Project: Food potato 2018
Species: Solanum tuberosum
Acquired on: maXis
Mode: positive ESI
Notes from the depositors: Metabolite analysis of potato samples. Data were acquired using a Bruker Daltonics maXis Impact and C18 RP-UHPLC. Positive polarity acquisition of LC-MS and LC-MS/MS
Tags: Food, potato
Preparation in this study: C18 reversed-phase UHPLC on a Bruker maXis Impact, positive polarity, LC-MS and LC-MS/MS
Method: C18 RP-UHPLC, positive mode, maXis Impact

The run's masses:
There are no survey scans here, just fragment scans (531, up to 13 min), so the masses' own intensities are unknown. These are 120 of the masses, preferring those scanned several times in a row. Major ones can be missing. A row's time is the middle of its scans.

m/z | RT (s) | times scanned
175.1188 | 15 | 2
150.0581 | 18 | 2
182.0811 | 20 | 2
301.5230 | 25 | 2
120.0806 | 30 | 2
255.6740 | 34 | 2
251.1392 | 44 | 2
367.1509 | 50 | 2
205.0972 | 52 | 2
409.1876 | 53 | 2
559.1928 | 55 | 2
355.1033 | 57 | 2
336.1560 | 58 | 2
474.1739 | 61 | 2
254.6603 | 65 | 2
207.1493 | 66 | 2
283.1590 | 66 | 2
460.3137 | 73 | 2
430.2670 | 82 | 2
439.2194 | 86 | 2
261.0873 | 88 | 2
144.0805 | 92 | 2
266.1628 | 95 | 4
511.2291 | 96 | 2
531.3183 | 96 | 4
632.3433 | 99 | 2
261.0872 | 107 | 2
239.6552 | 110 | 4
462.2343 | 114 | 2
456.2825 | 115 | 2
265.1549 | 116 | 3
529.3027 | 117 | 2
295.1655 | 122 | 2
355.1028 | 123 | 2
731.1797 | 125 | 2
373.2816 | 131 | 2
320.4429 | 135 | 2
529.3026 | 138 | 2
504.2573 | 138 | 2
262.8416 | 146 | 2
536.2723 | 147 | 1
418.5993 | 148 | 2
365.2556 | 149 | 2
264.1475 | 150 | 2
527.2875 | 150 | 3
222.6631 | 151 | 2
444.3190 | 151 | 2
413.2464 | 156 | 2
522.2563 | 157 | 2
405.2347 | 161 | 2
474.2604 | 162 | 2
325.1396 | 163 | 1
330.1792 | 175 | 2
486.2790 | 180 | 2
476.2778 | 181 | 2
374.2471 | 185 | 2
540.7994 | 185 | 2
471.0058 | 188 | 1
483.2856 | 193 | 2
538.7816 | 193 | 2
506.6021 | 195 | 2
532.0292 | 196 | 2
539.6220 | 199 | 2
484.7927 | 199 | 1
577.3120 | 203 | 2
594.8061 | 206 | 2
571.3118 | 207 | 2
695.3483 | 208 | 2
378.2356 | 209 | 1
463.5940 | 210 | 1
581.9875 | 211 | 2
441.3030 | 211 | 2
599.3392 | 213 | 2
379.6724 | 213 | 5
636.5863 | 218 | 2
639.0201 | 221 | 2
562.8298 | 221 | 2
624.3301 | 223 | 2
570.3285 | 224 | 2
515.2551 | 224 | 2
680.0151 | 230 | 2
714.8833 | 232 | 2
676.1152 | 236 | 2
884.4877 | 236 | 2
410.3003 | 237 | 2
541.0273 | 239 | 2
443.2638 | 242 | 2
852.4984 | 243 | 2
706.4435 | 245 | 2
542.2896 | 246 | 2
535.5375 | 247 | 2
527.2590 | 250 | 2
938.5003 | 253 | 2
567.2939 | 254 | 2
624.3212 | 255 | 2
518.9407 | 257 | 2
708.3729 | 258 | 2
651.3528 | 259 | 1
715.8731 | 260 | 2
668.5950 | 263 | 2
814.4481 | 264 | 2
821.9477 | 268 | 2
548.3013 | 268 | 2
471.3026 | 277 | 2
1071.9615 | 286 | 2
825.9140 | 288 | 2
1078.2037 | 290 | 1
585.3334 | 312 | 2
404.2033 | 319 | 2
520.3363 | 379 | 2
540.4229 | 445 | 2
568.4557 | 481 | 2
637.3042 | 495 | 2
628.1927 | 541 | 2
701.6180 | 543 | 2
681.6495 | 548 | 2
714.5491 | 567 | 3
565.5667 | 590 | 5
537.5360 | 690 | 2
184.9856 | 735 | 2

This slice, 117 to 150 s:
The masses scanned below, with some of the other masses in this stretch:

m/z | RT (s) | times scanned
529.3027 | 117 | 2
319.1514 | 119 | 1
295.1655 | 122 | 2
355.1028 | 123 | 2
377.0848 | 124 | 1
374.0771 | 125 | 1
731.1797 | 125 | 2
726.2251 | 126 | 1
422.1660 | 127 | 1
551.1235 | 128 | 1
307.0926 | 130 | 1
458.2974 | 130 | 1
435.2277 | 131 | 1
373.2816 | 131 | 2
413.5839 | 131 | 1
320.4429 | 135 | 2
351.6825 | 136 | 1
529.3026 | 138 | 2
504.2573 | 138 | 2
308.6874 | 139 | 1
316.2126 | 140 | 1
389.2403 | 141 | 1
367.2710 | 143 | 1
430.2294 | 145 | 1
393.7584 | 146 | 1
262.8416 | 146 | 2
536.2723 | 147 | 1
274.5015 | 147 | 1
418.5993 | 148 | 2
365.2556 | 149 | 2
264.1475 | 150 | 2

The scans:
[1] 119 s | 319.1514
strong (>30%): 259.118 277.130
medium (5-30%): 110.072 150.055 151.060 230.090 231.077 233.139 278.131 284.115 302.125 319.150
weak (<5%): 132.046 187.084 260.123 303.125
Best ion formula, uncertain: C14H19N6O3+. This scan alone may not settle the call. (p = 0.75).
Annotated peaks: 110.072: C5H8N3+; 132.046: C8H6NO+; 150.055: C8H8NO2+; 151.060: C6H7N4O+; 187.084: C6H11N4O3+; 231.077: C12H11N2O3+ (C2H8N4 lost); 233.139: C12H17N4O+ (C2H2N2O2 lost); 259.118: C13H15N4O2+ (CH4N2O lost); 277.130: C13H17N4O3+ (CH2N2 lost); 284.115: C14H14N5O2+ (H2O + NH3 lost); 302.125: C14H16N5O3+ (NH3 lost); 319.150: C14H19N6O3+ (precursor)

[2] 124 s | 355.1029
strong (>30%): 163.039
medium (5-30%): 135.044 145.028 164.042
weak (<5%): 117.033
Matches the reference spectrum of Chlorogenic Acid. Formula C16H18O9, ion [M+H]+, structure O=C(C=Cc1ccc(O)c(O)c1)OC1CC(O)(C(=O)O)CC(O)C1O. Alternative with the same formula: Cryptochlorogenic acid (O=C(C=Cc1ccc(O)c(O)c1)OC1C(O)CC(O)(C(=O)O)CC1O).
Annotated peaks: 117.033: C8H5O+; 135.044: C8H7O2+; 145.028: C9H5O2+; 163.039: C9H7O3+

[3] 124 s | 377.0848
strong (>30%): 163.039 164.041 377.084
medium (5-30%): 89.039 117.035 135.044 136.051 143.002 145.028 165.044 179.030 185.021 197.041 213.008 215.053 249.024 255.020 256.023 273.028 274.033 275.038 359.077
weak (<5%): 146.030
Appears at about the same time as scan 2, and the two masses fit one molecule, C16H18O9, as [M+H]+ there and [M+Na]+ here. Tentatively Chlorogenic Acid, O=C(C=Cc1ccc(O)c(O)c1)OC1CC(O)(C(=O)O)CC(O)C1O (C16H18O9, [M+Na]+). (p = 0.55).
Structure candidates for C16H18O9 [M+Na]+, most likely first: 55% Chlorogenic Acid, O=C(C=Cc1ccc(O)c(O)c1)OC1CC(O)(C(=O)O)CC(O)C1O; 13% Cryptochlorogenic acid, O=C(C=Cc1ccc(O)c(O)c1)OC1C(O)CC(O)(C(=O)O)CC1O; 5% 1-Caffeoylquinic acid, O=C(C=Cc1ccc(O)c(O)c1)OC1(C(=O)O)CC(O)C(O)C(O)C1; 27% none of these
Annotated peaks: 89.039: C7H5+; 117.035: C8H5O+; 135.044: C8H7O2+; 145.028: C9H5O2+; 163.039: C9H7O3+; 179.030: C7H8NaO4+; 185.021: C9H6NaO3+; 197.041: C7H10NaO5+; 249.024: C8H9O9+; 359.077: C16H16NaO8+ (H2O lost); 377.084: C16H18NaO9+ (precursor)

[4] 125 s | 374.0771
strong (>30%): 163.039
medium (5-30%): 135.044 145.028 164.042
Formula candidates: C20H12N3O5+, score 0.13.

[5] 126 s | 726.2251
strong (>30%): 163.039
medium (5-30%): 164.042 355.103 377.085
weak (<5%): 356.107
Comes out with scan 2, and the two masses fit one molecule, C16H18O9, as [M+H]+ there and [2M+NH4]+ here. Tentatively Chlorogenic Acid, O=C(C=Cc1ccc(O)c(O)c1)OC1CC(O)(C(=O)O)CC(O)C1O or a related isomer (C16H18O9, [2M+NH4]+). Another ion of the same compound would help confirm this. (p = 0.67).
Annotated peaks: 163.039: C9H7O3+; 355.103: C16H19O9+; 377.085: C18H17O9+

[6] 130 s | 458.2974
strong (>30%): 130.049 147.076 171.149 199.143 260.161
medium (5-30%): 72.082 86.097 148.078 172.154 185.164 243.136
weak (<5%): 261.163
Tentatively CCC(C)C(NC(=O)C(NC(=O)C(N)C(C)C)C(C)C)C(=O)NC(CCC(N)=O)C(=O)O or a related isomer (C21H39N5O6, [M+H]+). (p = 0.52).
Annotated peaks: 72.082: C4H10N+; 86.097: C5H12N+; 130.049: C5H8NO3+; 147.076: C5H11N2O3+; 171.149: C9H19N2O+; 185.164: C10H21N2O+; 199.143: C10H19N2O2+; 260.161: C11H22N3O4+

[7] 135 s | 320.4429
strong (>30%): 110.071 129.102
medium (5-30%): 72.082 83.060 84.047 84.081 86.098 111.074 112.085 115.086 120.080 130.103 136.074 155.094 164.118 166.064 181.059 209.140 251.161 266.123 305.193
Small ions: 115.086 C5H11N2O+, 86.098 C5H12N+, 84.081 C5H10N+, 72.082 C4H10N+. Possible markers: 84.081 (lysine or pipecolate immonium).

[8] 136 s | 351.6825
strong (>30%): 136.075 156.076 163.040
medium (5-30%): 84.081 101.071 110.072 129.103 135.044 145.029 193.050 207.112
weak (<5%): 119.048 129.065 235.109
Small ions: 101.071 C4H9N2O+, 84.081 C5H10N+.

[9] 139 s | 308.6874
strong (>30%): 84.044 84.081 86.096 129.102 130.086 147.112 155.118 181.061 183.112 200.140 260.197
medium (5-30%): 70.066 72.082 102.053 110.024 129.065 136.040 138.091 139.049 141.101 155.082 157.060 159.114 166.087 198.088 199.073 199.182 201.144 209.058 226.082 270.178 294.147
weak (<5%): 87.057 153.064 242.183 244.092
Small ions: 102.053 C4H8NO2+, 86.096 C5H12N+, 84.081 C5H10N+, 72.082 C4H10N+, 70.066 C4H8N+. Possible markers: 86.096 (leucine or isoleucine immonium), 84.081 (lysine or pipecolate immonium).

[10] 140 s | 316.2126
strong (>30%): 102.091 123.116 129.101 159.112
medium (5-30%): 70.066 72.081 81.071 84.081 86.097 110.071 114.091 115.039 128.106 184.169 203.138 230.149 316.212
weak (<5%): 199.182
C16H30NO5+; most likely C16H29NO5 as [M+H]+. No structure assigned. This scan alone may not settle the call. (p = 0.85).
Structure candidates for C16H29NO5 [M+H]+, most likely first: 9% COC(=O)CCC(=O)OCCN1C(C)(C)CC(O)CC1(C)C; 3% CC1(C)CC(OC(=O)CCCC(=O)O)CC(C)(C)N1CCO (in silico); 88% none of these
Annotated peaks: 70.066: C4H8N+; 72.081: C4H10N+; 84.081: C5H10N+; 86.097: C5H12N+; 102.091: C5H12NO+; 114.091: C6H12NO+; 115.039: C5H7O3+; 123.116: C9H15+; 128.106: C7H14NO+; 184.169: C11H22NO+; 316.212: C16H30NO5+ (precursor)

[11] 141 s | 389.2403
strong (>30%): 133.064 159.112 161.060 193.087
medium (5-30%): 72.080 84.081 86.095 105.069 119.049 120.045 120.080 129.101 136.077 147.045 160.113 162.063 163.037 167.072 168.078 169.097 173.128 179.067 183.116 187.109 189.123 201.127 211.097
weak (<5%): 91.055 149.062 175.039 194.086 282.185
C17H33N4O6+; most likely C17H32N4O6 as [M+H]+. No structure assigned. This scan alone may not settle the call. (p = 0.76).
Structure candidates for C17H32N4O6 [M+H]+, most likely first: 8% CCC(C)C(NC(=O)C(N)CO)C(=O)NC(C(=O)NC(C)C(=O)O)C(C)C; 4% CC(C)CC(N)C(=O)NC(CO)C(=O)NC(C(=O)NC(C)C(=O)O)C(C)C (in silico); 88% none of these
Annotated peaks: 72.080: C4H10N+; 84.081: C5H10N+; 86.095: C5H12N+; 91.055: C7H7+; 105.069: C8H9+; 119.049: C8H7O+; 120.045: C7H6NO+; 133.064: C9H9O+; 136.077: C8H10NO+; 147.045: C9H7O2+; 159.112: C7H15N2O2+; 161.060: C10H9O2+; 169.097: C8H13N2O2+; 173.128: C8H17N2O2+; 175.039: C10H7O3+; 179.067: C5H11N2O5+; 183.116: C14H15+; 187.109: C8H15N2O3+; 189.123: C8H17N2O3+; 193.087: C11H13O3+; 201.127: C14H17O+

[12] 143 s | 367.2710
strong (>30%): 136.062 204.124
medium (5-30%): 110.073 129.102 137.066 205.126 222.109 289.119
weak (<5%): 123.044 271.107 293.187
Tentatively NCCCNCCCCNCCCNC(=O)CCc1ccc(O)c(O)c1 (C19H34N4O3, [M+H]+). This scan alone may not settle the call. (p = 0.64).
Structure candidates for C19H34N4O3 [M+H]+, most likely first: 64% NCCCNCCCCNCCCNC(=O)CCc1ccc(O)c(O)c1; 36% none of these
Annotated peaks: 123.044: C7H7O2+; 293.187: C16H25N2O3+ (C3H10N2 lost)

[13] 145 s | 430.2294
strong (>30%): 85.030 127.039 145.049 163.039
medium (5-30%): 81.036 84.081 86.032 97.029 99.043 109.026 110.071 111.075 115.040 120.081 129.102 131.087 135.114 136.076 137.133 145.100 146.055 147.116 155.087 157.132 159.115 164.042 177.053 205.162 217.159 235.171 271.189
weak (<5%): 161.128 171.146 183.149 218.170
Small ions: 137.133 C10H17+, 84.081 C5H10N+.

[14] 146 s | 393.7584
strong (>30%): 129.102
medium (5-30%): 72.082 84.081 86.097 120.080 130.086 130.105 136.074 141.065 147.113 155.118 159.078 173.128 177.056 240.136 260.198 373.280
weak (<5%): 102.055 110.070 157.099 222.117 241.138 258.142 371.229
Small ions: 86.097 C5H12N+, 84.081 C5H10N+, 72.082 C4H10N+. Possible markers: 84.081 (lysine or pipecolate immonium).

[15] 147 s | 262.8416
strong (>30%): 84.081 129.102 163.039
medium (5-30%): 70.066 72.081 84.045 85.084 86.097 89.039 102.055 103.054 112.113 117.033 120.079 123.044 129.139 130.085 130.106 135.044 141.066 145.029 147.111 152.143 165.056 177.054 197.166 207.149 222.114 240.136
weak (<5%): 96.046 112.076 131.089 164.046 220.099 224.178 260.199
No annotation.

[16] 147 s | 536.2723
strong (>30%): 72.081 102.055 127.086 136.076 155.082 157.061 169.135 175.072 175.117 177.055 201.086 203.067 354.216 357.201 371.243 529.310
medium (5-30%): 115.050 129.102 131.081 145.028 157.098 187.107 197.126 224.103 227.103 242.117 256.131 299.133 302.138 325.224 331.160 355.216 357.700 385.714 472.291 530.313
Small ions: 169.135 C9H17N2O+, 102.055 C4H8NO2+, 72.081 C4H10N+.

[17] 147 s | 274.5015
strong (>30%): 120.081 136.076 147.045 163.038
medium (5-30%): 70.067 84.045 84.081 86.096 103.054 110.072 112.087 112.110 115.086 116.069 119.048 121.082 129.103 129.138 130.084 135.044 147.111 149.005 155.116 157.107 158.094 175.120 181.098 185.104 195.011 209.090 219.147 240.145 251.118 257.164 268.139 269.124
Unknown.

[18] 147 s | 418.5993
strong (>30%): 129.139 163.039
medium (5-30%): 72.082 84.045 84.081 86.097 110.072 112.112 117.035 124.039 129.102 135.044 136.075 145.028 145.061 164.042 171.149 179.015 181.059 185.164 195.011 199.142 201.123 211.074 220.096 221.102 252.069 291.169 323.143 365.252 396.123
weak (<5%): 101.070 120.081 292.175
Small ions: 129.139 C7H17N2+, 112.112 C7H14N+, 86.097 C5H12N+, 84.081 C5H10N+, 84.045 C4H6NO+, 72.082 C4H10N+. Possible markers: 86.097 (leucine or isoleucine immonium).

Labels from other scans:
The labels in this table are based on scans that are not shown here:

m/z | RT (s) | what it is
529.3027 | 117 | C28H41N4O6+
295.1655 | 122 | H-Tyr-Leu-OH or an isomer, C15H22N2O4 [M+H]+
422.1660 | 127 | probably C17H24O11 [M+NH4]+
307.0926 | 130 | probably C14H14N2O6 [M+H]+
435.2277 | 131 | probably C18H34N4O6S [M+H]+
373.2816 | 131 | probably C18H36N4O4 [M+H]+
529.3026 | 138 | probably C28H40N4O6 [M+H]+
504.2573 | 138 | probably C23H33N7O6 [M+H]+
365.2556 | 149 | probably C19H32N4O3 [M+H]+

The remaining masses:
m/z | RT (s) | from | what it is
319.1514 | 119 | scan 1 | tentatively C14H19N6O3+
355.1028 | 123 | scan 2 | putatively Chlorogenic Acid or an isomer, C16H18O9 [M+H]+
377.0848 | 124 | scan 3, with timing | probably [M+Na]+ of the molecule that gives 355.1028 (putatively Chlorogenic Acid or an isomer)
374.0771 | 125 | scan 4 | unknown
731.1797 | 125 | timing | probably [2M+Na]+ of the molecule that gives 355.1028 (putatively Chlorogenic Acid or an isomer)
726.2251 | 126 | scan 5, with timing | probably [2M+NH4]+ of the molecule that gives 355.1028 (putatively Chlorogenic Acid or an isomer)
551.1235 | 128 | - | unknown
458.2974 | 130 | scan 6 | tentatively CCC(C)C(NC(=O)C(NC(=O)C(N)C(C)C)C(C)C)C(=O)NC(CCC(N)=O)C(=O)O or an isomer, C21H39N5O6 [M+H]+
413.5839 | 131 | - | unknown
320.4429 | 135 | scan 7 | unknown
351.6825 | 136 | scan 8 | unknown
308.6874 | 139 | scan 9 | unknown
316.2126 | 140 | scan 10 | probably C16H29NO5 [M+H]+
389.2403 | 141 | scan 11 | probably C17H32N4O6 [M+H]+
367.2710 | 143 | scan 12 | tentatively NCCCNCCCCNCCCNC(=O)CCc1ccc(O)c(O)c1, C19H34N4O3 [M+H]+
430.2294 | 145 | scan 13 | unknown
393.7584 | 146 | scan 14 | unknown
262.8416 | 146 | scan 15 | unknown
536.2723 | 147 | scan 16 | unknown
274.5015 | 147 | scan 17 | unknown
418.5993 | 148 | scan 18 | unknown
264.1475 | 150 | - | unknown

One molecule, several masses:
- At 123 s, 4 masses probably come from one molecule, putatively Chlorogenic Acid or an isomer (C16H18O9): 355.1028 [M+H]+, 377.0848 [M+Na]+, 731.1797 [2M+Na]+ and 726.2251 [2M+NH4]+.